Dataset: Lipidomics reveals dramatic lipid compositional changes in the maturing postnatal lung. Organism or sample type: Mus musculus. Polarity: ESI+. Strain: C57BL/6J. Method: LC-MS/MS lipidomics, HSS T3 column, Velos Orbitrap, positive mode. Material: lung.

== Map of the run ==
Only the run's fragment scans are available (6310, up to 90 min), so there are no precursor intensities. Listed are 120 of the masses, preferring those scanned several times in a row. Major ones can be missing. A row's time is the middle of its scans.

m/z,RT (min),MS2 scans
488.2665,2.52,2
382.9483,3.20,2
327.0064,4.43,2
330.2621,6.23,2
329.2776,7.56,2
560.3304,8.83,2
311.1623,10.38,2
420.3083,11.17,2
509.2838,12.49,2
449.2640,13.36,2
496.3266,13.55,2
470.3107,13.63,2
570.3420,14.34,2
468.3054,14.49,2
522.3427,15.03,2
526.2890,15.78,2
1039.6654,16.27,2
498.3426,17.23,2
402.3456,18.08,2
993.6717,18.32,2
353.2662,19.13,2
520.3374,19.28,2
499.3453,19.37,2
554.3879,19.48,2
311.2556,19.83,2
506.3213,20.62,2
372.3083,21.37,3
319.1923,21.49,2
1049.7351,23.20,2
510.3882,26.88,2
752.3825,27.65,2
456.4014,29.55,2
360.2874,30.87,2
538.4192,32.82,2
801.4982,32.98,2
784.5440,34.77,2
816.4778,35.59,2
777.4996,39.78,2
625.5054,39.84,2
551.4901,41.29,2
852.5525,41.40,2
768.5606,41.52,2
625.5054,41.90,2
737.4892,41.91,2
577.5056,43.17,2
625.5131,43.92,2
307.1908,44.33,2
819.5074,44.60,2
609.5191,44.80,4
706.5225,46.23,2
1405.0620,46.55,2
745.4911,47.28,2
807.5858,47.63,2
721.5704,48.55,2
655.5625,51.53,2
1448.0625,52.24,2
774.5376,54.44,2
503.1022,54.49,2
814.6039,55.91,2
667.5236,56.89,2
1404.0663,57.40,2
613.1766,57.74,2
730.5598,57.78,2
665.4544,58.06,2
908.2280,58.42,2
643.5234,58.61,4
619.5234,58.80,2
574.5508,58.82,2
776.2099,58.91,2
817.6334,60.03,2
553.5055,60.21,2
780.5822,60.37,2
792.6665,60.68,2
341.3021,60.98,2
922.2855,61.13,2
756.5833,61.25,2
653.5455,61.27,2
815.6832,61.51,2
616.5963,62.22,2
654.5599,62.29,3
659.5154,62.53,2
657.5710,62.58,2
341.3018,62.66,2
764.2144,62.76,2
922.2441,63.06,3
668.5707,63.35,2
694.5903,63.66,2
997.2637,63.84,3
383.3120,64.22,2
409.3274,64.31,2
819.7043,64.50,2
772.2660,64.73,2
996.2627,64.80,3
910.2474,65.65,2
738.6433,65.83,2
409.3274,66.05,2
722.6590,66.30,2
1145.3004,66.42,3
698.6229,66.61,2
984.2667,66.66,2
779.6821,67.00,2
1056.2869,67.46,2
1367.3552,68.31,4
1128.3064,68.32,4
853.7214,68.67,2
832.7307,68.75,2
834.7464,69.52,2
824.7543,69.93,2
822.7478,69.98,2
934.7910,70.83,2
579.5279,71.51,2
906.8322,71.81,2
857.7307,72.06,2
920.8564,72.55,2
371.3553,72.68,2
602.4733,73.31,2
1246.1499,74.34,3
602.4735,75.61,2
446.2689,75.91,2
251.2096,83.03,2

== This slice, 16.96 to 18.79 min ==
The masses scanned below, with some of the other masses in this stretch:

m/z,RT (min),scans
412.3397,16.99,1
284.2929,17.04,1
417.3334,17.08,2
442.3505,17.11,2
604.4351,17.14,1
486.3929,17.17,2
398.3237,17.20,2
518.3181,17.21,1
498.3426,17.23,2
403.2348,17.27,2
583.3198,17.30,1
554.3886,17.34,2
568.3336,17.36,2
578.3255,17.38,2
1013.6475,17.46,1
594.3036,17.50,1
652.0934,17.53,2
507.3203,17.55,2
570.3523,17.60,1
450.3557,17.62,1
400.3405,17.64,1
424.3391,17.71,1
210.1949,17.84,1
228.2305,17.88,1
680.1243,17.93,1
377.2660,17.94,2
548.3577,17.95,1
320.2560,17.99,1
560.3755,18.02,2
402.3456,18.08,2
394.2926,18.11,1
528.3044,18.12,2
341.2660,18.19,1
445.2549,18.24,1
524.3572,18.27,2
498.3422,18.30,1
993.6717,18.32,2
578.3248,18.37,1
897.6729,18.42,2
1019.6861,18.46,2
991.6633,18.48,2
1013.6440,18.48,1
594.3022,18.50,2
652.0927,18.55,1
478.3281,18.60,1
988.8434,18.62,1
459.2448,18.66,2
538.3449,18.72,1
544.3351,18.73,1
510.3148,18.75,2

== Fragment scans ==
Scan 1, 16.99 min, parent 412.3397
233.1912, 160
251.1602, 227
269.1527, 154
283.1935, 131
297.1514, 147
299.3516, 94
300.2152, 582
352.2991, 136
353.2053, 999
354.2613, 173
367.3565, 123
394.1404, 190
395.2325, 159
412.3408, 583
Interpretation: Tentative composition C24H46NO4+. This scan alone may not settle the call. Some main peaks are unassigned, so the spectrum may be mixed.

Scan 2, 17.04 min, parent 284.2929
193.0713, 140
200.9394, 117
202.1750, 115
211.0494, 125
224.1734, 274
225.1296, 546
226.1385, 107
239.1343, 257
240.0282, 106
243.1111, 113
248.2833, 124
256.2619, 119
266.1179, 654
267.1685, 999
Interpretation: Tentative composition C18H38NO+. Some main peaks are unassigned, so the spectrum may be mixed.

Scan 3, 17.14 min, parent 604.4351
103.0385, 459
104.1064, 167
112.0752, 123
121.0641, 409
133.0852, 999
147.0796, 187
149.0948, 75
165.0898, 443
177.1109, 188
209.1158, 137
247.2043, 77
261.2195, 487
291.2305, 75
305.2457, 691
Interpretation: Likely formula C32H58O9 ([M+NH4]+, ion C32H62NO9+). Estimated probability 0.90.
Ranked candidates for C32H58O9 [M+NH4]+:
- CCCCCCCCCCc1ccc(OCCOCCOCCOCCOCCOCCOCCOCCO)cc1 (in silico) (7%)
- CCCCCCCC(C)(C)c1ccc(OCCOCCOCCOCCOCCOCCOCCOCCO)cc1 (in silico) (4%)
- other (89%)
Peak assignments:
- 103.0385: C4H7O3+
- 121.0641: C8H9O+
- 147.0796: C10H11O+
- 149.0948: C10H13O+
- 165.0898: C10H13O2+
- 209.1158: C12H17O3+
- 247.2043: C17H27O+
- 261.2195: C18H29O+
- 291.2305: C19H31O2+
- 305.2457: C20H33O2+

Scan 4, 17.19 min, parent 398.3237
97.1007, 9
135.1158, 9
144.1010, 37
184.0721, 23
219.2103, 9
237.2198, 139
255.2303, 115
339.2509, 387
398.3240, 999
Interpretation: The ion is C23H44NO4+. Estimated probability 1.00. Class: Fatty Acyls.
Peak assignments:
- 144.1010: C7H14NO2+
- 237.2198: C16H29O+ (loss of C7H15NO3)
- 255.2303: C16H31O2+ (loss of C7H13NO2)
- 339.2509: C20H35O4+ (loss of C3H9N)
- 398.3240: precursor

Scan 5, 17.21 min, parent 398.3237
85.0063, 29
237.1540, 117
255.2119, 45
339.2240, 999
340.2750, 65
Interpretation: The ion is C23H44NO4+. This scan alone may not settle the call. Some main peaks are unassigned, so the spectrum may be mixed.

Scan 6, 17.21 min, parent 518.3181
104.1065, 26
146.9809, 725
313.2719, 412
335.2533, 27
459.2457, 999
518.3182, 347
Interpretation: Tentatively the lipid LPC 16:0 (C24H50NO7P, [M+Na]+). Estimated probability 0.64.
Peak assignments:
- 146.9809: C2H5NaO4P+
- 313.2719: C19H37O3+
- 459.2457: C21H41NaO7P+ (loss of C3H9N)
- 518.3182: precursor

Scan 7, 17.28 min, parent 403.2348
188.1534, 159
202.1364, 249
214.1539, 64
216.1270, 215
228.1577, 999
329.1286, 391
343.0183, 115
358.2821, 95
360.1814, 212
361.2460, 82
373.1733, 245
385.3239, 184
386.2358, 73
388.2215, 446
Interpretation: Tentative composition C26H31N2O2+. This scan alone may not settle the call. Some main peaks are unassigned, so the spectrum may be mixed.

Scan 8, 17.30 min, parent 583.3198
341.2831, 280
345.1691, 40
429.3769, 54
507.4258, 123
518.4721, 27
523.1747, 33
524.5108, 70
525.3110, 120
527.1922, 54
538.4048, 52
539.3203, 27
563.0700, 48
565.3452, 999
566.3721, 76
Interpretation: Tentative composition C32H48NaO8+. Some main peaks are unassigned, so the spectrum may be mixed.

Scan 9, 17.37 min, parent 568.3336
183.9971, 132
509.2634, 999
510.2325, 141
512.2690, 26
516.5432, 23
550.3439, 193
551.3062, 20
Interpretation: Tentative composition C28H52NNaO7P+. Estimated probability 0.73. Class: Glycerophospholipids. This scan alone may not settle the call.
Peak assignments:
- 183.9971: CH8NNaO6P+
- 509.2634: C25H43NaO7P+ (loss of C3H9N)

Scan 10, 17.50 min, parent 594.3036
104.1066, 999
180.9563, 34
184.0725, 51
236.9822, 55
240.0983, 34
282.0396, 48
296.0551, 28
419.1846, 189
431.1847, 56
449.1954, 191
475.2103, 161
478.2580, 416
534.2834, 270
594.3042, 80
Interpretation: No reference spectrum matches. Candidate ion formulas, none certain: C29H49NNaO8S+ 0.10. Precursor loses C2H4O2 to 534.2834. Low-mass fragments fit 104.1066 C5H14NO+. Often a marker: 104.1066 (choline); isomers are possible.

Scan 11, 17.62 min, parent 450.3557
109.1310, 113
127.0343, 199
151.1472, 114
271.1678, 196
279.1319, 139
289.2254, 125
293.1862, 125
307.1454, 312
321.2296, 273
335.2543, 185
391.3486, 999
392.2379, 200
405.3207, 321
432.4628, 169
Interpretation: Tentative composition C27H48NO4+. This scan alone may not settle the call.

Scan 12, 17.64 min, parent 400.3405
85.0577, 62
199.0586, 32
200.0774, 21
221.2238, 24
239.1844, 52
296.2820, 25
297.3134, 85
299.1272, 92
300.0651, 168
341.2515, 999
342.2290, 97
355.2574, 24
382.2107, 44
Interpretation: Tentative composition C23H46NO4+. This scan alone may not settle the call. Some main peaks are unassigned, so the spectrum may be mixed.

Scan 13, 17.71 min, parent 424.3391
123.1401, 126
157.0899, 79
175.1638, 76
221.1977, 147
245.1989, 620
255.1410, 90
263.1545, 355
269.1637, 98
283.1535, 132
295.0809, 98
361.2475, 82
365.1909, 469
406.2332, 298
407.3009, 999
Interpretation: Tentative composition C25H46NO4+.

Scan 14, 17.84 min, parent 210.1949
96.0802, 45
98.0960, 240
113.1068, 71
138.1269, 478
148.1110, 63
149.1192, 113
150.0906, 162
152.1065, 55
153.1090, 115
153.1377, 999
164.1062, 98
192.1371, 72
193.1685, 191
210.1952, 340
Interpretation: Likely formula C12H23N3 ([M+H]+, ion C12H24N3+). Estimated probability 0.85.
Peak assignments:
- 96.0802: C6H10N+ (loss of C6H14N2)
- 98.0960: C6H12N+ (loss of C6H12N2)
- 113.1068: C6H13N2+ (loss of C6H11N)
- 138.1269: C9H16N+ (loss of C3H8N2)
- 149.1192: C10H15N+•
- 153.1377: C9H17N2+ (loss of C3H7N)
- 193.1685: C12H21N2+ (loss of NH3)
- 210.1952: precursor

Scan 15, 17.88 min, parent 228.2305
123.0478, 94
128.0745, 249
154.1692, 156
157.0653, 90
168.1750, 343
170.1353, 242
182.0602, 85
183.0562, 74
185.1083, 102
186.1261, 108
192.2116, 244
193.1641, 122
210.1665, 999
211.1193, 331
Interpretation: Tentative composition C14H30NO+. Some main peaks are unassigned, so the spectrum may be mixed.

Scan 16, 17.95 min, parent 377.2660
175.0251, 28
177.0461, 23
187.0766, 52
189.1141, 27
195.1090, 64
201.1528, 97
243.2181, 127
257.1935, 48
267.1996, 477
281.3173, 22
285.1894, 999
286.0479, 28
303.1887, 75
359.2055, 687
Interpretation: The ion is C23H37O4+. This scan alone may not settle the call. Some main peaks are unassigned, so the spectrum may be mixed.

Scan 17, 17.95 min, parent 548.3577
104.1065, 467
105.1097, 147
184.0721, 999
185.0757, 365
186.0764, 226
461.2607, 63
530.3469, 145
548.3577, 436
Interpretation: Tentatively the lipid LPC 20:3 (C28H52NO7P, [M+H]+). The selected precursor is its M+2 isotope peak. Estimated probability 0.61.

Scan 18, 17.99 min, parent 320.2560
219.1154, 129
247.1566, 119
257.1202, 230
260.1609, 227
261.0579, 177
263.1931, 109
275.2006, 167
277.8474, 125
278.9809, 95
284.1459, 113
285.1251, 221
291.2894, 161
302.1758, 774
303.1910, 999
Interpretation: Tentative composition C20H34NO2+. Some main peaks are unassigned, so the spectrum may be mixed.

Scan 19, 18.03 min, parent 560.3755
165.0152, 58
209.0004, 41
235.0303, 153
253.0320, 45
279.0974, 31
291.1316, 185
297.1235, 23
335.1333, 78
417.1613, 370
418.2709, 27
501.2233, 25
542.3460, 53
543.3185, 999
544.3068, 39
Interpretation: Tentative composition C29H54NO9+. This scan alone may not settle the call. Some main peaks are unassigned, so the spectrum may be mixed.

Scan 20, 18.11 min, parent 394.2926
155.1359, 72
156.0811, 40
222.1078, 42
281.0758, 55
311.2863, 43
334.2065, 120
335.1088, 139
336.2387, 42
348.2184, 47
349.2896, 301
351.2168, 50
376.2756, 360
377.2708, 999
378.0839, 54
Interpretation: Tentative composition C23H40NO4+.

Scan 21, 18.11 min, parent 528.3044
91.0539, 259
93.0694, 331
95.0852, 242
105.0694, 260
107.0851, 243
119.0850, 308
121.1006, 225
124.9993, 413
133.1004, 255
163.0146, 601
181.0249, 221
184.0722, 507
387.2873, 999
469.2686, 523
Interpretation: The ion is C27H47NO7P+. Estimated probability 1.00. Class: Glycerophospholipids.
Peak assignments:
- 91.0539: C7H7+
- 93.0694: C7H9+
- 95.0852: C7H11+
- 105.0694: C8H9+
- 107.0851: C8H11+
- 119.0850: C9H11+
- 121.1006: C9H13+
- 124.9993: C2H6O4P+
- 133.1004: C10H13+
- 163.0146: C5H8O4P+
- 181.0249: C5H10O5P+
- 184.0722: C5H15NO4P+
- 387.2873: C25H39O3+ (loss of C2H8NO4P)
- 469.2686: C25H42O6P+ (loss of C2H5NO)

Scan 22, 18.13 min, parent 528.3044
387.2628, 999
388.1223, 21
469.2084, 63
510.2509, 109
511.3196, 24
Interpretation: The ion is C27H47NO7P+. Estimated probability 0.98. Class: Glycerophospholipids. This scan alone may not settle the call.
Peak assignments:
- 387.2628: C21H40O4P+ (loss of C6H7NO3)

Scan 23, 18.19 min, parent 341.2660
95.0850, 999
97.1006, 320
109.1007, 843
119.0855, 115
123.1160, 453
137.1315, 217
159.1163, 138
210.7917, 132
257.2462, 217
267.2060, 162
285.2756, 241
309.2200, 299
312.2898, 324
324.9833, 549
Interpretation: Likely formula C20H36O4 ([M+H]+, ion C20H37O4+). Estimated probability 0.81.
Peak assignments:
- 95.0850: C7H11+
- 97.1006: C7H13+
- 109.1007: C8H13+
- 119.0855: C9H11+
- 123.1160: C9H15+
- 137.1315: C10H17+
- 159.1163: C12H15+
- 257.2462: C16H33O2+ (loss of C4H4O2)

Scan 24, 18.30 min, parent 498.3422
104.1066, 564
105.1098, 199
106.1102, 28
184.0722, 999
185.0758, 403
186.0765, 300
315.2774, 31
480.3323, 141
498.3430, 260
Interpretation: Tentative composition C24H51NO7P+. The selected precursor is its M+2 isotope peak. Estimated probability 0.81.

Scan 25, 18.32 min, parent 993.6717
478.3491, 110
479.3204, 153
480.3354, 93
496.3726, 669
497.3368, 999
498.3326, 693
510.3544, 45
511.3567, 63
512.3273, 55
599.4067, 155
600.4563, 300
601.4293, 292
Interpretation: Tentative composition C48H101N2O14P2+. The selected precursor is its M+2 isotope peak. Estimated probability 0.61.

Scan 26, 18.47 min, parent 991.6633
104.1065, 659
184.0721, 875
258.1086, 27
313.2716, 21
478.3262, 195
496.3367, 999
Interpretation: The ion is C48H101N2O14P2+. Estimated probability 0.99. Class: Glycerophospholipids.
Peak assignments:
- 104.1065: C5H14NO+
- 184.0721: C5H15NO4P+
- 478.3262: C24H49NO6P+
- 496.3367: C24H51NO7P+

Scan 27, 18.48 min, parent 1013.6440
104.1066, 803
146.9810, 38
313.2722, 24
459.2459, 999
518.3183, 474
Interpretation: The ion is C48H100N2NaO14P2+. Estimated probability 0.99. Class: Glycerophospholipids.
Peak assignments:
- 104.1066: C5H14NO+
- 518.3183: C24H50NNaO7P+

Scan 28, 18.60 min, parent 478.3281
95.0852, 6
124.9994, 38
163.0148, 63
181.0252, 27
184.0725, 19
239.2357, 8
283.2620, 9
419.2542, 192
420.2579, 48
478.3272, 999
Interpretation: Likely the lipid LPC O-16:2 (C24H48NO6P, [M+H]+). Estimated probability 0.74.
Peak assignments:
- 124.9994: C2H6O4P+
- 163.0148: C5H8O4P+
- 181.0252: C5H10O5P+
- 184.0725: C5H15NO4P+
- 239.2357: C16H31O+
- 283.2620: C18H35O2+ (loss of C6H14NO4P)
- 419.2542: C21H40O6P+ (loss of C3H9N)
- 478.3272: precursor

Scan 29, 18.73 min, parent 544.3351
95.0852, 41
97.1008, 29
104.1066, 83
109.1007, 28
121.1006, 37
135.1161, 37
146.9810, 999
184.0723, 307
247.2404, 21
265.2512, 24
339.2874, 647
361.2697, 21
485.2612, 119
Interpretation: The ion is C26H52NNaO7P+. Estimated probability 1.00. Class: Glycerophospholipids.
Peak assignments:
- 95.0852: C7H11+
- 104.1066: C5H14NO+
- 146.9810: C2H5NaO4P+
- 339.2874: C21H39O3+
- 485.2612: C23H43NaO7P+ (loss of C3H9N)

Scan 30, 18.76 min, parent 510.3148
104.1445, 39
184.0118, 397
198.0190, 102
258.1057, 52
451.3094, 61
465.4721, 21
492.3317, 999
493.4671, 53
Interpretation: The ion is C24H49NO8P+. This scan alone may not settle the call. Some main peaks are unassigned, so the spectrum may be mixed.

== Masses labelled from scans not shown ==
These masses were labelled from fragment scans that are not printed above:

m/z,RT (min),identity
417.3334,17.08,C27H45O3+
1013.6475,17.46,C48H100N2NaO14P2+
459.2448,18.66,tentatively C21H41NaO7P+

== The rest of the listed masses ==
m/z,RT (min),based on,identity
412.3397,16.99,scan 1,tentatively C24H46NO4+ (the spectrum may be mixed)
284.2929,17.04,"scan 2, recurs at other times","tentatively C18H38NO+ (the spectrum may be mixed) (perhaps background, or a peak's tail)"
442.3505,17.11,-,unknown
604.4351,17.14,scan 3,probably C32H58O9 [M+NH4]+
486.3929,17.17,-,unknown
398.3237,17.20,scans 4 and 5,C23H44NO4+
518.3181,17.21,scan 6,"tentatively LPC 16:0, C24H50NO7P [M+Na]+"
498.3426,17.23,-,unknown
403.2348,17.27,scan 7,tentatively C26H31N2O2+ (the spectrum may be mixed)
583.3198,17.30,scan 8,tentatively C32H48NaO8+ (the spectrum may be mixed)
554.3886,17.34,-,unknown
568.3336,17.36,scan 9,tentatively C28H52NNaO7P+
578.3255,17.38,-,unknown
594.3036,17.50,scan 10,unknown
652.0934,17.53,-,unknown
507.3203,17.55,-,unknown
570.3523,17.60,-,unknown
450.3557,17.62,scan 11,tentatively C27H48NO4+
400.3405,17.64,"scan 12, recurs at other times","tentatively C23H46NO4+ (the spectrum may be mixed) (perhaps background, or a peak's tail)"
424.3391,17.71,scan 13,tentatively C25H46NO4+
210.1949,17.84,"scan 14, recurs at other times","probably C12H23N3 [M+H]+ (perhaps background, or a peak's tail)"
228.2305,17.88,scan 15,tentatively C14H30NO+ (the spectrum may be mixed)
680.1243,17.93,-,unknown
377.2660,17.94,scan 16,probably C23H37O4+ (the spectrum may be mixed)
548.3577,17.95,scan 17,perhaps an isotope peak of C28H53NO7P+
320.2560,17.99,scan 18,tentatively C20H34NO2+ (the spectrum may be mixed)
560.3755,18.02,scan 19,tentatively C29H54NO9+ (the spectrum may be mixed)
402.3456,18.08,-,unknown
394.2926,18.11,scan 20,tentatively C23H40NO4+
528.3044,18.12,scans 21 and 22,C27H47NO7P+
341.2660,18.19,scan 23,probably C20H36O4 [M+H]+
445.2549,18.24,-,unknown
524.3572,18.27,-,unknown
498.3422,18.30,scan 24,perhaps an isotope peak of C24H51NO7P+
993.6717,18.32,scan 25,perhaps an isotope peak of C48H101N2O14P2+
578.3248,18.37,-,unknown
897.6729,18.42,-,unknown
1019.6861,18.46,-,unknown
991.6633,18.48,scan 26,C48H101N2O14P2+
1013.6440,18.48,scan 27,C48H100N2NaO14P2+
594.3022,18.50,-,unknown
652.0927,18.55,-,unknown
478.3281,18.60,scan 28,"likely LPC O-16:2, C24H48NO6P [M+H]+"
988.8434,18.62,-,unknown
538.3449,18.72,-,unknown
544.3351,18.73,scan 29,C26H52NNaO7P+
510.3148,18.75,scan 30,probably C24H49NO8P+ (the spectrum may be mixed)